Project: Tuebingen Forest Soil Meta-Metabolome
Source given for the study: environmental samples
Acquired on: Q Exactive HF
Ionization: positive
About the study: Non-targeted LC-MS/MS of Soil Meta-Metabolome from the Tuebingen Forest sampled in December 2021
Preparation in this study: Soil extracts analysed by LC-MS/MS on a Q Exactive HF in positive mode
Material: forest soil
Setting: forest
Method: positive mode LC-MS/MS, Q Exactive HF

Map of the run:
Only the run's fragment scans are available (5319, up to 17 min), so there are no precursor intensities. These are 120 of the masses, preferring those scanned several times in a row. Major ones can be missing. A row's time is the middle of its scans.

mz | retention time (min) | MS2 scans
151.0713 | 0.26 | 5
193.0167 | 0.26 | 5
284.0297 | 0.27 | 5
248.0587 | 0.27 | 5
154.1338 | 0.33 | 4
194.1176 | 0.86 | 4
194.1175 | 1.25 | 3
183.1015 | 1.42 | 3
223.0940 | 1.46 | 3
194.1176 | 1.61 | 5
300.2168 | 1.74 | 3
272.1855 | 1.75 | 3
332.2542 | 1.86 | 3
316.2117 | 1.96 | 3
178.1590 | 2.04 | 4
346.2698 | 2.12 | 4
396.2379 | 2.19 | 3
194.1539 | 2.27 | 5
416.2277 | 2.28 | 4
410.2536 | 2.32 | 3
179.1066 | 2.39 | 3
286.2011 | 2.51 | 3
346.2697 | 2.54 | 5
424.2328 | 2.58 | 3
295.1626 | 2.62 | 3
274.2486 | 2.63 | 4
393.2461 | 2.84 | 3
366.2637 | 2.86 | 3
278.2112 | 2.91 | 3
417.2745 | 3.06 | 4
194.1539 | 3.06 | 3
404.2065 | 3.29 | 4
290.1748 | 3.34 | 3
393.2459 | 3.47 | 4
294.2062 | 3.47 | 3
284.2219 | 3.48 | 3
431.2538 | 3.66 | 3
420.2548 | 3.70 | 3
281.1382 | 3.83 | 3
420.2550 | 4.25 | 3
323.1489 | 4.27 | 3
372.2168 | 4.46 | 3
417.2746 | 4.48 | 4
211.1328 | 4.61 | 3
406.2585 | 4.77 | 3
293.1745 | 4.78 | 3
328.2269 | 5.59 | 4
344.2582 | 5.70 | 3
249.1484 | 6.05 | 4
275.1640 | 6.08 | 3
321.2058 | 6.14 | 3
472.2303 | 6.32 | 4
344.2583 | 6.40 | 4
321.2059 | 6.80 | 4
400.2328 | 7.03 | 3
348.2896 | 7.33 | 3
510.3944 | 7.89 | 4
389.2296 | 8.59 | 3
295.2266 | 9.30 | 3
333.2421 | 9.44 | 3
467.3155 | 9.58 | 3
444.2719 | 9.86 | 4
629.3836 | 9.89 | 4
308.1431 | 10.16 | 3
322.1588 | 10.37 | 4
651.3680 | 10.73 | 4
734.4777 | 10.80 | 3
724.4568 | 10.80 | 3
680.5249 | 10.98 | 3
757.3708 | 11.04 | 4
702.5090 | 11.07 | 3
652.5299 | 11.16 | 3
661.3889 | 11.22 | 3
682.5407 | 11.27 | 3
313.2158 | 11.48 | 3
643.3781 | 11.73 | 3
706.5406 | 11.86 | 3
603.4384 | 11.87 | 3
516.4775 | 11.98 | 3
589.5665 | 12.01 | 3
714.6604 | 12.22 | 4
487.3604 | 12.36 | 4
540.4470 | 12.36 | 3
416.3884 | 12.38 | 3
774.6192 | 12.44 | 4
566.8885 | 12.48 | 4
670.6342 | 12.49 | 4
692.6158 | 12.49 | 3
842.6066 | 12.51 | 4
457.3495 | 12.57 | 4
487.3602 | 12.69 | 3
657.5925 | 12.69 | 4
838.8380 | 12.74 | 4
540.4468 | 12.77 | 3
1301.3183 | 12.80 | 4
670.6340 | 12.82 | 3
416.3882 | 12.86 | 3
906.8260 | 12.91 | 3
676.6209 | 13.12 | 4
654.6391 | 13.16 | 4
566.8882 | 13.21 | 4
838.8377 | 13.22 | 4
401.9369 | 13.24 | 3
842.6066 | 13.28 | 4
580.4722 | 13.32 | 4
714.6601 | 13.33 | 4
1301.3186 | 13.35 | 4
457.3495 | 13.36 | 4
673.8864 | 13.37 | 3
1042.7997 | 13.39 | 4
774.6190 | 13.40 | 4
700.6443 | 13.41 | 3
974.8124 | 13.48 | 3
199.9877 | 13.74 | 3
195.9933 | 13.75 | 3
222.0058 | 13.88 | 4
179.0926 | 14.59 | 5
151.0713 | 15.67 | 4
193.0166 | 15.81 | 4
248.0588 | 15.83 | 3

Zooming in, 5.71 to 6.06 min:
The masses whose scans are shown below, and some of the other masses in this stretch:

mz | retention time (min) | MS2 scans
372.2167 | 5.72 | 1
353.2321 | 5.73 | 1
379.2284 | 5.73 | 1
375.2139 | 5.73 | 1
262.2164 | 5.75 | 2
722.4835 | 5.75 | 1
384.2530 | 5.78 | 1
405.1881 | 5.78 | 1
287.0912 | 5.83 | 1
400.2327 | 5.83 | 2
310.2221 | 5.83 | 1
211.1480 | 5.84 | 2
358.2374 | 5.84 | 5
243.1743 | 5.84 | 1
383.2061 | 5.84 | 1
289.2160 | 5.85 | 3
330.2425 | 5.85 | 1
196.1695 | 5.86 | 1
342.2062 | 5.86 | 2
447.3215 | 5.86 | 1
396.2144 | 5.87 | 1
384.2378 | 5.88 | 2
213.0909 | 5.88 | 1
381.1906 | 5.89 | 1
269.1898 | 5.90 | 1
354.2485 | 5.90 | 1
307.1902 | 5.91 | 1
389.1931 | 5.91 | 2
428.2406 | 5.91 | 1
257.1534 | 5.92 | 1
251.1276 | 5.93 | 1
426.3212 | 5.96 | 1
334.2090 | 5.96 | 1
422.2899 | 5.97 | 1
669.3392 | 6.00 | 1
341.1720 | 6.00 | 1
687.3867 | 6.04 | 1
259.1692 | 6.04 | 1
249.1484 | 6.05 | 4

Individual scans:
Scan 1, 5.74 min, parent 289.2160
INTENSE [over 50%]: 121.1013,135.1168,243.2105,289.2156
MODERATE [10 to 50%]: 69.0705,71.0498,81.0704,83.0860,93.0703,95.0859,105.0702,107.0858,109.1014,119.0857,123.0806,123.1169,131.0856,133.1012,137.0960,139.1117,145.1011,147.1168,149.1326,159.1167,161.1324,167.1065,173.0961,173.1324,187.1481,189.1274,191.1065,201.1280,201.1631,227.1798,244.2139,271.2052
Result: The ion is C19H29O2+. (p = 1.00). Likely class: Prenol lipids.
Fragment ions:
  69.0705 C5H9+
  71.0498 C4H7O+
  81.0704 C6H9+
  83.0860 C6H11+
  93.0703 C7H9+
  95.0859 C7H11+
  105.0702 C8H9+
  107.0858 C8H11+
  109.1014 C8H13+
  119.0857 C9H11+
  123.0806 C8H11O+
  137.0960 C9H13O+
  139.1117 C9H15O+
  149.1326 C11H17+
  161.1324 C12H17+
  167.1065 C10H15O2+
  173.0961 C12H13O+
  187.1481 C14H19+
  189.1274 C13H17O+
  191.1065 C12H15O2+
  201.1280 C14H17O+
  201.1631 C15H21+
  227.1798 C17H23+
  243.2105 C18H27+
  271.2052 C19H27O+
  289.2156 C19H29O2+ (precursor)

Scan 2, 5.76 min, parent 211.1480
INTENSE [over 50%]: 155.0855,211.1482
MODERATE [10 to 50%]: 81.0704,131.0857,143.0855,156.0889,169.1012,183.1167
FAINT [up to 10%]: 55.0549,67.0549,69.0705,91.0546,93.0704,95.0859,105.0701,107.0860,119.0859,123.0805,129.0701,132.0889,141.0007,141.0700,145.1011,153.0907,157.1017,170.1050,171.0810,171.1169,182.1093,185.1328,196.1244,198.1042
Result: The ion is C16H19+. (p = 0.99).
Fragment ions:
  55.0549 C4H7+
  67.0549 C5H7+
  69.0705 C5H9+
  81.0704 C6H9+
  93.0704 C7H9+
  95.0859 C7H11+
  105.0701 C8H9+
  107.0860 C8H11+
  119.0859 C9H11+
  129.0701 C10H9+
  141.0700 C11H9+
  143.0855 C11H11+
  155.0855 C12H11+
  157.1017 C12H13+
  169.1012 C13H13+
  171.1169 C13H15+
  183.1167 C14H15+
  211.1482 C16H19+ (precursor)

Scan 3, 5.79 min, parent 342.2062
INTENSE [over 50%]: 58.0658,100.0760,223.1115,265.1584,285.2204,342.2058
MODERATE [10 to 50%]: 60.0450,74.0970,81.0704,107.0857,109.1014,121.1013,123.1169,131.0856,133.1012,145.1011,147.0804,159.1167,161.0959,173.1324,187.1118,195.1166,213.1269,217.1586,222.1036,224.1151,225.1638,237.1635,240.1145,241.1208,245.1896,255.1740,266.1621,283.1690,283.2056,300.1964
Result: The ion is C21H28NO3+. (p = 0.94).
Fragment ions:
  58.0658 C3H8N+
  60.0450 C2H6NO+
  74.0970 C4H12N+
  81.0704 C6H9+
  100.0760 C5H10NO+
  107.0857 C8H11+
  109.1014 C8H13+
  147.0804 C10H11O+
  161.0959 C11H13O+
  187.1118 C13H15O+
  195.1166 C15H15+
  213.1269 C15H17O+
  217.1586 C15H21O+
  222.1036 C16H14O+•
  223.1115 C16H15O+
  225.1638 C17H21+
  237.1635 C18H21+
  240.1145 C16H16O2+•
  245.1896 C17H25O+
  255.1740 C18H23O+
  265.1584 C19H21O+
  283.1690 C19H23O2+
  283.2056 C20H27O+
  300.1964 C19H26NO2+
  342.2058 C21H28NO3+ (precursor)

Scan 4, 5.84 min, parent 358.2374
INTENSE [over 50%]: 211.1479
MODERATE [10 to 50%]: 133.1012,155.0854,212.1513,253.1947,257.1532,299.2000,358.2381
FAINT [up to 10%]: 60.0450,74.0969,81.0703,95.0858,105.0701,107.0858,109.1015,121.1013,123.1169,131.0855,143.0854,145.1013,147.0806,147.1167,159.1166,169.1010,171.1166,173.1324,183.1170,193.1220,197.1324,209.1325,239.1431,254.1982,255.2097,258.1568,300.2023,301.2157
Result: The ion is C22H32NO3+. (p = 0.94). Likely class: Prenol lipids.
Fragment ions:
  60.0450 C2H6NO+
  81.0703 C6H9+
  95.0858 C7H11+
  107.0858 C8H11+
  109.1015 C8H13+
  147.0806 C10H11O+
  155.0854 C12H11+
  169.1010 C13H13+
  183.1170 C14H15+
  193.1220 C12H17O2+
  197.1324 C15H17+
  209.1325 C16H17+
  211.1479 C16H19+
  239.1431 C17H19O+
  253.1947 C19H25+
  257.1532 C17H21O2+
  358.2381 C22H32NO3+ (precursor)

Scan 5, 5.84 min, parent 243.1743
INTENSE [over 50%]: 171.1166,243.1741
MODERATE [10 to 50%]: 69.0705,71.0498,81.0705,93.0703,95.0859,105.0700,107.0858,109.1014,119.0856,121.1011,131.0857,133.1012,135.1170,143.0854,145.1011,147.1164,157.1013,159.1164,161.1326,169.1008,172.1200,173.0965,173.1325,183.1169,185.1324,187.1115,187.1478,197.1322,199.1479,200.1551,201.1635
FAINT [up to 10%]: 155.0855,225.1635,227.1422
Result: The ion is C17H23O+. (p = 0.99).
Fragment ions:
  69.0705 C5H9+
  71.0498 C4H7O+
  81.0705 C6H9+
  93.0703 C7H9+
  95.0859 C7H11+
  105.0700 C8H9+
  107.0858 C8H11+
  109.1014 C8H13+
  119.0856 C9H11+
  143.0854 C11H11+
  155.0855 C12H11+
  157.1013 C12H13+
  161.1326 C12H17+
  169.1008 C13H13+
  171.1166 C13H15+
  173.0965 C12H13O+
  183.1169 C14H15+
  185.1324 C14H17+
  187.1115 C13H15O+
  187.1478 C14H19+
  197.1322 C15H17+
  199.1479 C15H19+
  201.1635 C15H21+
  225.1635 C17H21+
  243.1741 C17H23O+ (precursor)

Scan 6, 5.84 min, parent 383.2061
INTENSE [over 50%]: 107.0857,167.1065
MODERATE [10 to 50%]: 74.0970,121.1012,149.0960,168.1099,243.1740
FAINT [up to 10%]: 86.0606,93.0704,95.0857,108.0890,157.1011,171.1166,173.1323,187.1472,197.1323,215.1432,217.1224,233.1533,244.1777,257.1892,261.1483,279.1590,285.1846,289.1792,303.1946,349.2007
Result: Best ion formula, uncertain: C20H31O7+. (p = 0.60).
Fragment ions:
  107.0857 C8H11+
  157.1011 C12H13+
  167.1065 C10H15O2+
  171.1166 C13H15+
  197.1323 C15H17+
  215.1432 C15H19O+
  217.1224 C14H17O2+
  233.1533 C15H21O2+
  243.1740 C17H23O+
  261.1483 C16H21O3+
  279.1590 C16H23O4+
  285.1846 C19H25O2+

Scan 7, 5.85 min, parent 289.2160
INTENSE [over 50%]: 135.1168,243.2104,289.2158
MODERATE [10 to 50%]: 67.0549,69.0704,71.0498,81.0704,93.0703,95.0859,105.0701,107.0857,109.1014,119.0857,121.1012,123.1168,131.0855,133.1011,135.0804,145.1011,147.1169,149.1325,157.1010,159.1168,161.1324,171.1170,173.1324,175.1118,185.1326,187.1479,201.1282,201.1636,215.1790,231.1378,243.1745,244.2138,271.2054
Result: The ion is C19H29O2+. (p = 1.00). Likely class: Prenol lipids.
Fragment ions:
  67.0549 C5H7+
  69.0704 C5H9+
  71.0498 C4H7O+
  81.0704 C6H9+
  93.0703 C7H9+
  95.0859 C7H11+
  105.0701 C8H9+
  107.0857 C8H11+
  109.1014 C8H13+
  119.0857 C9H11+
  135.0804 C9H11O+
  149.1325 C11H17+
  157.1010 C12H13+
  161.1324 C12H17+
  171.1170 C13H15+
  175.1118 C12H15O+
  185.1326 C14H17+
  187.1479 C14H19+
  201.1282 C14H17O+
  201.1636 C15H21+
  215.1790 C16H23+
  231.1378 C15H19O2+
  243.1745 C17H23O+
  243.2104 C18H27+
  271.2054 C19H27O+
  289.2158 C19H29O2+ (precursor)

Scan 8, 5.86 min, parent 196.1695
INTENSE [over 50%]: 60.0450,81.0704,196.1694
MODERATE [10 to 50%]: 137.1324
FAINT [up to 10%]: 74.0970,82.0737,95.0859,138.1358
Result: Ion C12H22NO+, likely [M+H]+ of C12H21NO; structure open. (p = 0.98).
Structure candidates for C12H21NO [M+H]+, most likely first:
  0.33 N-(2,3,3-trimethyl-2-bicyclo[2.2.1]heptanyl)acetamide, CC(=O)NC1(C)C2CCC(C2)C1(C)C
  0.07 N-[2-(4-methylcyclohex-3-en-1-yl)propan-2-yl]acetamide, CC(=O)NC(C)(C)C1CC=C(C)CC1
  0.05 N-(1,3,3-trimethyl-2-bicyclo[2.2.1]heptanyl)acetamide, CC(=O)NC1C2(C)CCC(C2)C1(C)C
  0.05 N-(1,7,7-trimethyl-2-bicyclo[2.2.1]heptanyl)acetamide, CC(=O)NC1CC2CCC1(C)C2(C)C
  0.04 CC(=O)NC12CCC(C1)C(C)(C)C2C
  0.46 something else
Fragment ions:
  60.0450 C2H6NO+
  81.0704 C6H9+
  95.0859 C7H11+
  137.1324 C10H17+
  196.1694 C12H22NO+ (precursor)

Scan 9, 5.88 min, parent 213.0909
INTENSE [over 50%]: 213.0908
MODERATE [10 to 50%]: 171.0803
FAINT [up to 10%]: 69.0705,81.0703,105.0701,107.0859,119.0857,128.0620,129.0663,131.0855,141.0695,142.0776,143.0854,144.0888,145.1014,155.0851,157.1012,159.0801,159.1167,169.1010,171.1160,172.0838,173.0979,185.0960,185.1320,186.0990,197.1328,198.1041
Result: The ion is C14H13O2+. (p = 1.00).
Fragment ions:
  81.0703 C6H9+
  105.0701 C8H9+
  128.0620 C10H8+•
  141.0695 C11H9+
  143.0854 C11H11+
  157.1012 C12H13+
  159.0801 C11H11O+
  169.1010 C13H13+
  171.0803 C12H11O+
  185.0960 C13H13O+
  213.0908 C14H13O2+ (precursor)

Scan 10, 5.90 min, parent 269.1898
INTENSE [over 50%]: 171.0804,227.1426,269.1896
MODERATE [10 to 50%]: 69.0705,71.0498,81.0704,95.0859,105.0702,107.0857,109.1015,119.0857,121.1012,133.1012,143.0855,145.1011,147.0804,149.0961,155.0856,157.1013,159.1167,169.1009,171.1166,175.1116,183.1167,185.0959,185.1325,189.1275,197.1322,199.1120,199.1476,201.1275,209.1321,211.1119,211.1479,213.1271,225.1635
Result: The ion is C19H25O+. (p = 0.99).
Fragment ions:
  69.0705 C5H9+
  71.0498 C4H7O+
  81.0704 C6H9+
  95.0859 C7H11+
  105.0702 C8H9+
  107.0857 C8H11+
  109.1015 C8H13+
  119.0857 C9H11+
  143.0855 C11H11+
  147.0804 C10H11O+
  155.0856 C12H11+
  157.1013 C12H13+
  169.1009 C13H13+
  171.0804 C12H11O+
  171.1166 C13H15+
  175.1116 C12H15O+
  183.1167 C14H15+
  185.0959 C13H13O+
  185.1325 C14H17+
  189.1275 C13H17O+
  197.1322 C15H17+
  199.1120 C14H15O+
  199.1476 C15H19+
  201.1275 C14H17O+
  209.1321 C16H17+
  211.1119 C15H15O+
  211.1479 C16H19+
  213.1271 C15H17O+
  225.1635 C17H21+
  227.1426 C16H19O+
  269.1896 C19H25O+ (precursor)

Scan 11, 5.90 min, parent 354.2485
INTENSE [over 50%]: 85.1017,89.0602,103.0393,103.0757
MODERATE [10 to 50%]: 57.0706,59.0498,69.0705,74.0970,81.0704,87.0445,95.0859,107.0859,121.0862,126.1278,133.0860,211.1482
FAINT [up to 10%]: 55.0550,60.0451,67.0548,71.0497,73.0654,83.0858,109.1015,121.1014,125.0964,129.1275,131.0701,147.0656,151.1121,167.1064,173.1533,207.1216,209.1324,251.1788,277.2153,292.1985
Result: Best ion formula, uncertain: C16H36NO7+. (p = 0.60).
Fragment ions:
  55.0550 C4H7+
  57.0706 C4H9+
  59.0498 C3H7O+
  60.0451 C2H6NO+
  67.0548 C5H7+
  69.0705 C5H9+
  71.0497 C4H7O+
  73.0654 C4H9O+
  74.0970 C4H12N+
  81.0704 C6H9+
  83.0858 C6H11+
  85.1017 C6H13+
  87.0445 C4H7O2+
  89.0602 C4H9O2+
  95.0859 C7H11+
  103.0393 C4H7O3+
  103.0757 C5H11O2+
  107.0859 C8H11+
  109.1015 C8H13+
  125.0964 C8H13O+
  126.1278 C8H16N+
  129.1275 C8H17O+
  131.0701 C6H11O3+
  147.0656 C6H11O4+
  151.1121 C10H15O+
  167.1064 C10H15O2+
  173.1533 C10H21O2+

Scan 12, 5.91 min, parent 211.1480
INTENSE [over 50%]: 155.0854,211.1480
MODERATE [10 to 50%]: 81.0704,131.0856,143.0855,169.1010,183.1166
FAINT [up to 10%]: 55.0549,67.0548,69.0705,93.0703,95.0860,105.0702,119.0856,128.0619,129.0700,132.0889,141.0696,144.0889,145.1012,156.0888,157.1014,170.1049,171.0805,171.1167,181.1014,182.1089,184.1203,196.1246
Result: The ion is C16H19+. (p = 0.99).
Fragment ions:
  67.0548 C5H7+
  69.0705 C5H9+
  81.0704 C6H9+
  105.0702 C8H9+
  119.0856 C9H11+
  129.0700 C10H9+
  143.0855 C11H11+
  155.0854 C12H11+
  157.1014 C12H13+
  169.1010 C13H13+
  171.1167 C13H15+
  183.1166 C14H15+
  211.1480 C16H19+ (precursor)

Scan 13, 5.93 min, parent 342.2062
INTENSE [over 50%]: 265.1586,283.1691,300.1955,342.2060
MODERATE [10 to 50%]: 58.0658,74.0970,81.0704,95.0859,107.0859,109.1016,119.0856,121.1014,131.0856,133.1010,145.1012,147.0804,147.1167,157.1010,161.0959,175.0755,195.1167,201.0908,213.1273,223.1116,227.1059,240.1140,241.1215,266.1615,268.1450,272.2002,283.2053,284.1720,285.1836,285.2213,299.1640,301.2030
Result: The ion is C21H28NO3+. (p = 0.94).
Fragment ions:
  58.0658 C3H8N+
  74.0970 C4H12N+
  81.0704 C6H9+
  95.0859 C7H11+
  107.0859 C8H11+
  109.1016 C8H13+
  119.0856 C9H11+
  147.0804 C10H11O+
  157.1010 C12H13+
  161.0959 C11H13O+
  175.0755 C11H11O2+
  195.1167 C15H15+
  201.0908 C13H13O2+
  213.1273 C15H17O+
  223.1116 C16H15O+
  240.1140 C16H16O2+•
  265.1586 C19H21O+
  283.1691 C19H23O2+
  283.2053 C20H27O+
  299.1640 C19H23O3+
  300.1955 C19H26NO2+
  342.2060 C21H28NO3+ (precursor)

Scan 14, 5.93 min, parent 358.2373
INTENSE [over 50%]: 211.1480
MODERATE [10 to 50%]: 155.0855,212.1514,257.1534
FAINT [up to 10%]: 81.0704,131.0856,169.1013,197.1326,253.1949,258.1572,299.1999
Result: The ion is C22H32NO3+. (p = 0.94). Likely class: Prenol lipids.
Fragment ions:
  155.0855 C12H11+
  211.1480 C16H19+
  253.1949 C19H25+
  257.1534 C17H21O2+

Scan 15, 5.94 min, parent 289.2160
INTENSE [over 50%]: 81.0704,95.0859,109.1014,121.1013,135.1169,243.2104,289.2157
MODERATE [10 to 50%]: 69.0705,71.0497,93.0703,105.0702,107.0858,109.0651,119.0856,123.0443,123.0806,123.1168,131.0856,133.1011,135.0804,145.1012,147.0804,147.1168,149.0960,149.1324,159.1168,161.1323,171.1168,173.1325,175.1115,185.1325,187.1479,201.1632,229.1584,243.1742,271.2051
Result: The ion is C19H29O2+. (p = 1.00).
Fragment ions:
  69.0705 C5H9+
  71.0497 C4H7O+
  81.0704 C6H9+
  93.0703 C7H9+
  95.0859 C7H11+
  105.0702 C8H9+
  107.0858 C8H11+
  109.0651 C7H9O+
  109.1014 C8H13+
  119.0856 C9H11+
  123.0443 C7H7O2+
  123.0806 C8H11O+
  135.0804 C9H11O+
  147.0804 C10H11O+
  149.1324 C11H17+
  161.1323 C12H17+
  171.1168 C13H15+
  175.1115 C12H15O+
  185.1325 C14H17+
  187.1479 C14H19+
  201.1632 C15H21+
  229.1584 C16H21O+
  243.1742 C17H23O+
  243.2104 C18H27+
  271.2051 C19H27O+
  289.2157 C19H29O2+ (precursor)

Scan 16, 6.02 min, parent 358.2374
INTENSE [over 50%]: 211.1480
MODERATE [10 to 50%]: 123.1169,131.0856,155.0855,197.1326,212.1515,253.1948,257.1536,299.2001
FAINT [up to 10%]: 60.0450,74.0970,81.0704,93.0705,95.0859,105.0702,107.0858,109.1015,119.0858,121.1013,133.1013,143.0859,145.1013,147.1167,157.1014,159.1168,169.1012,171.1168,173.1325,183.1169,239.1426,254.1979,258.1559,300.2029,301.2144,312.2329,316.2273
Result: The ion is C22H32NO3+. (p = 0.94). Likely class: Prenol lipids.
Fragment ions:
  60.0450 C2H6NO+
  74.0970 C4H12N+
  81.0704 C6H9+
  93.0705 C7H9+
  95.0859 C7H11+
  105.0702 C8H9+
  107.0858 C8H11+
  109.1015 C8H13+
  119.0858 C9H11+
  143.0859 C11H11+
  155.0855 C12H11+
  157.1014 C12H13+
  169.1012 C13H13+
  171.1168 C13H15+
  183.1169 C14H15+
  197.1326 C15H17+
  211.1480 C16H19+
  239.1426 C17H19O+
  253.1948 C19H25+
  257.1536 C17H21O2+
  299.2001 C20H27O2+
  312.2329 C21H30NO+
  316.2273 C20H30NO2+

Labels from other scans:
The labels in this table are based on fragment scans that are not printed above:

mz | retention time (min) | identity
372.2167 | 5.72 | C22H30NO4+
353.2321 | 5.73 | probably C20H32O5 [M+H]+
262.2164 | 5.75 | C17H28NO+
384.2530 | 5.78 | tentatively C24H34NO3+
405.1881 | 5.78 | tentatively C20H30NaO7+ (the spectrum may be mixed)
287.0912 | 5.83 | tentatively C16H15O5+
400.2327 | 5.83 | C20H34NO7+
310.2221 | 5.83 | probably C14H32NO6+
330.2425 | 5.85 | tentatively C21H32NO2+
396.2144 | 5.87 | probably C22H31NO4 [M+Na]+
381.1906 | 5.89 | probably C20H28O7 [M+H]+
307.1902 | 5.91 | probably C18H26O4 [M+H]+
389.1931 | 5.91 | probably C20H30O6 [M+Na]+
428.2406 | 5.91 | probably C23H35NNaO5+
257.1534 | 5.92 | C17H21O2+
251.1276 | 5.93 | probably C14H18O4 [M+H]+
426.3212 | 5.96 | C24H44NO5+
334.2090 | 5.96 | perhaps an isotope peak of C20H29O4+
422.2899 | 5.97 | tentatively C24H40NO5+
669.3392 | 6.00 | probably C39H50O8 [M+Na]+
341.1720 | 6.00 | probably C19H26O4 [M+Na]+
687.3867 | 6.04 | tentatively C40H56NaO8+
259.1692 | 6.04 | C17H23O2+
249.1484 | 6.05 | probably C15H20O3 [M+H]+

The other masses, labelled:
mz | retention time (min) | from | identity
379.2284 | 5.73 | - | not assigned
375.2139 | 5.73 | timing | probably [M+Na]+ of the molecule that gives 353.2321 (C20H32O5)
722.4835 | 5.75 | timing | probably [2M+NH4]+ of the molecule that gives 353.2321 (C20H32O5)
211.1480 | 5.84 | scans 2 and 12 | C16H19+
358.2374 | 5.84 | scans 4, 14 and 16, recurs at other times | C22H32NO3+ (perhaps background, or a peak's tail)
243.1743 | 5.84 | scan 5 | C17H23O+
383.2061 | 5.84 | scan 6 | tentatively C20H31O7+
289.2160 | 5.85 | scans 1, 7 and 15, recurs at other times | C19H29O2+ (perhaps background, or a peak's tail)
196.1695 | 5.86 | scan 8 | probably C12H21NO [M+H]+
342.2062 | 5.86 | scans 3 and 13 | C21H28NO3+
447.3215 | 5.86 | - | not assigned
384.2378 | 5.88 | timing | probably [M+NH4]+ of the molecule that gives 389.1931 (C20H30O6)
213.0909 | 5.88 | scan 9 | C14H13O2+
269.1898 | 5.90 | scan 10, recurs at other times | C19H25O+ (perhaps background, or a peak's tail)
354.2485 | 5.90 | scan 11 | tentatively C16H36NO7+

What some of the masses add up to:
- At 5.73 min, 3 masses probably come from one molecule, C20H32O5: 353.2321 [M+H]+, 375.2139 [M+Na]+ and 722.4835 [2M+NH4]+.
- At 5.91 min, 2 masses probably come from one molecule, C20H30O6: 389.1931 [M+Na]+ and 384.2378 [M+NH4]+.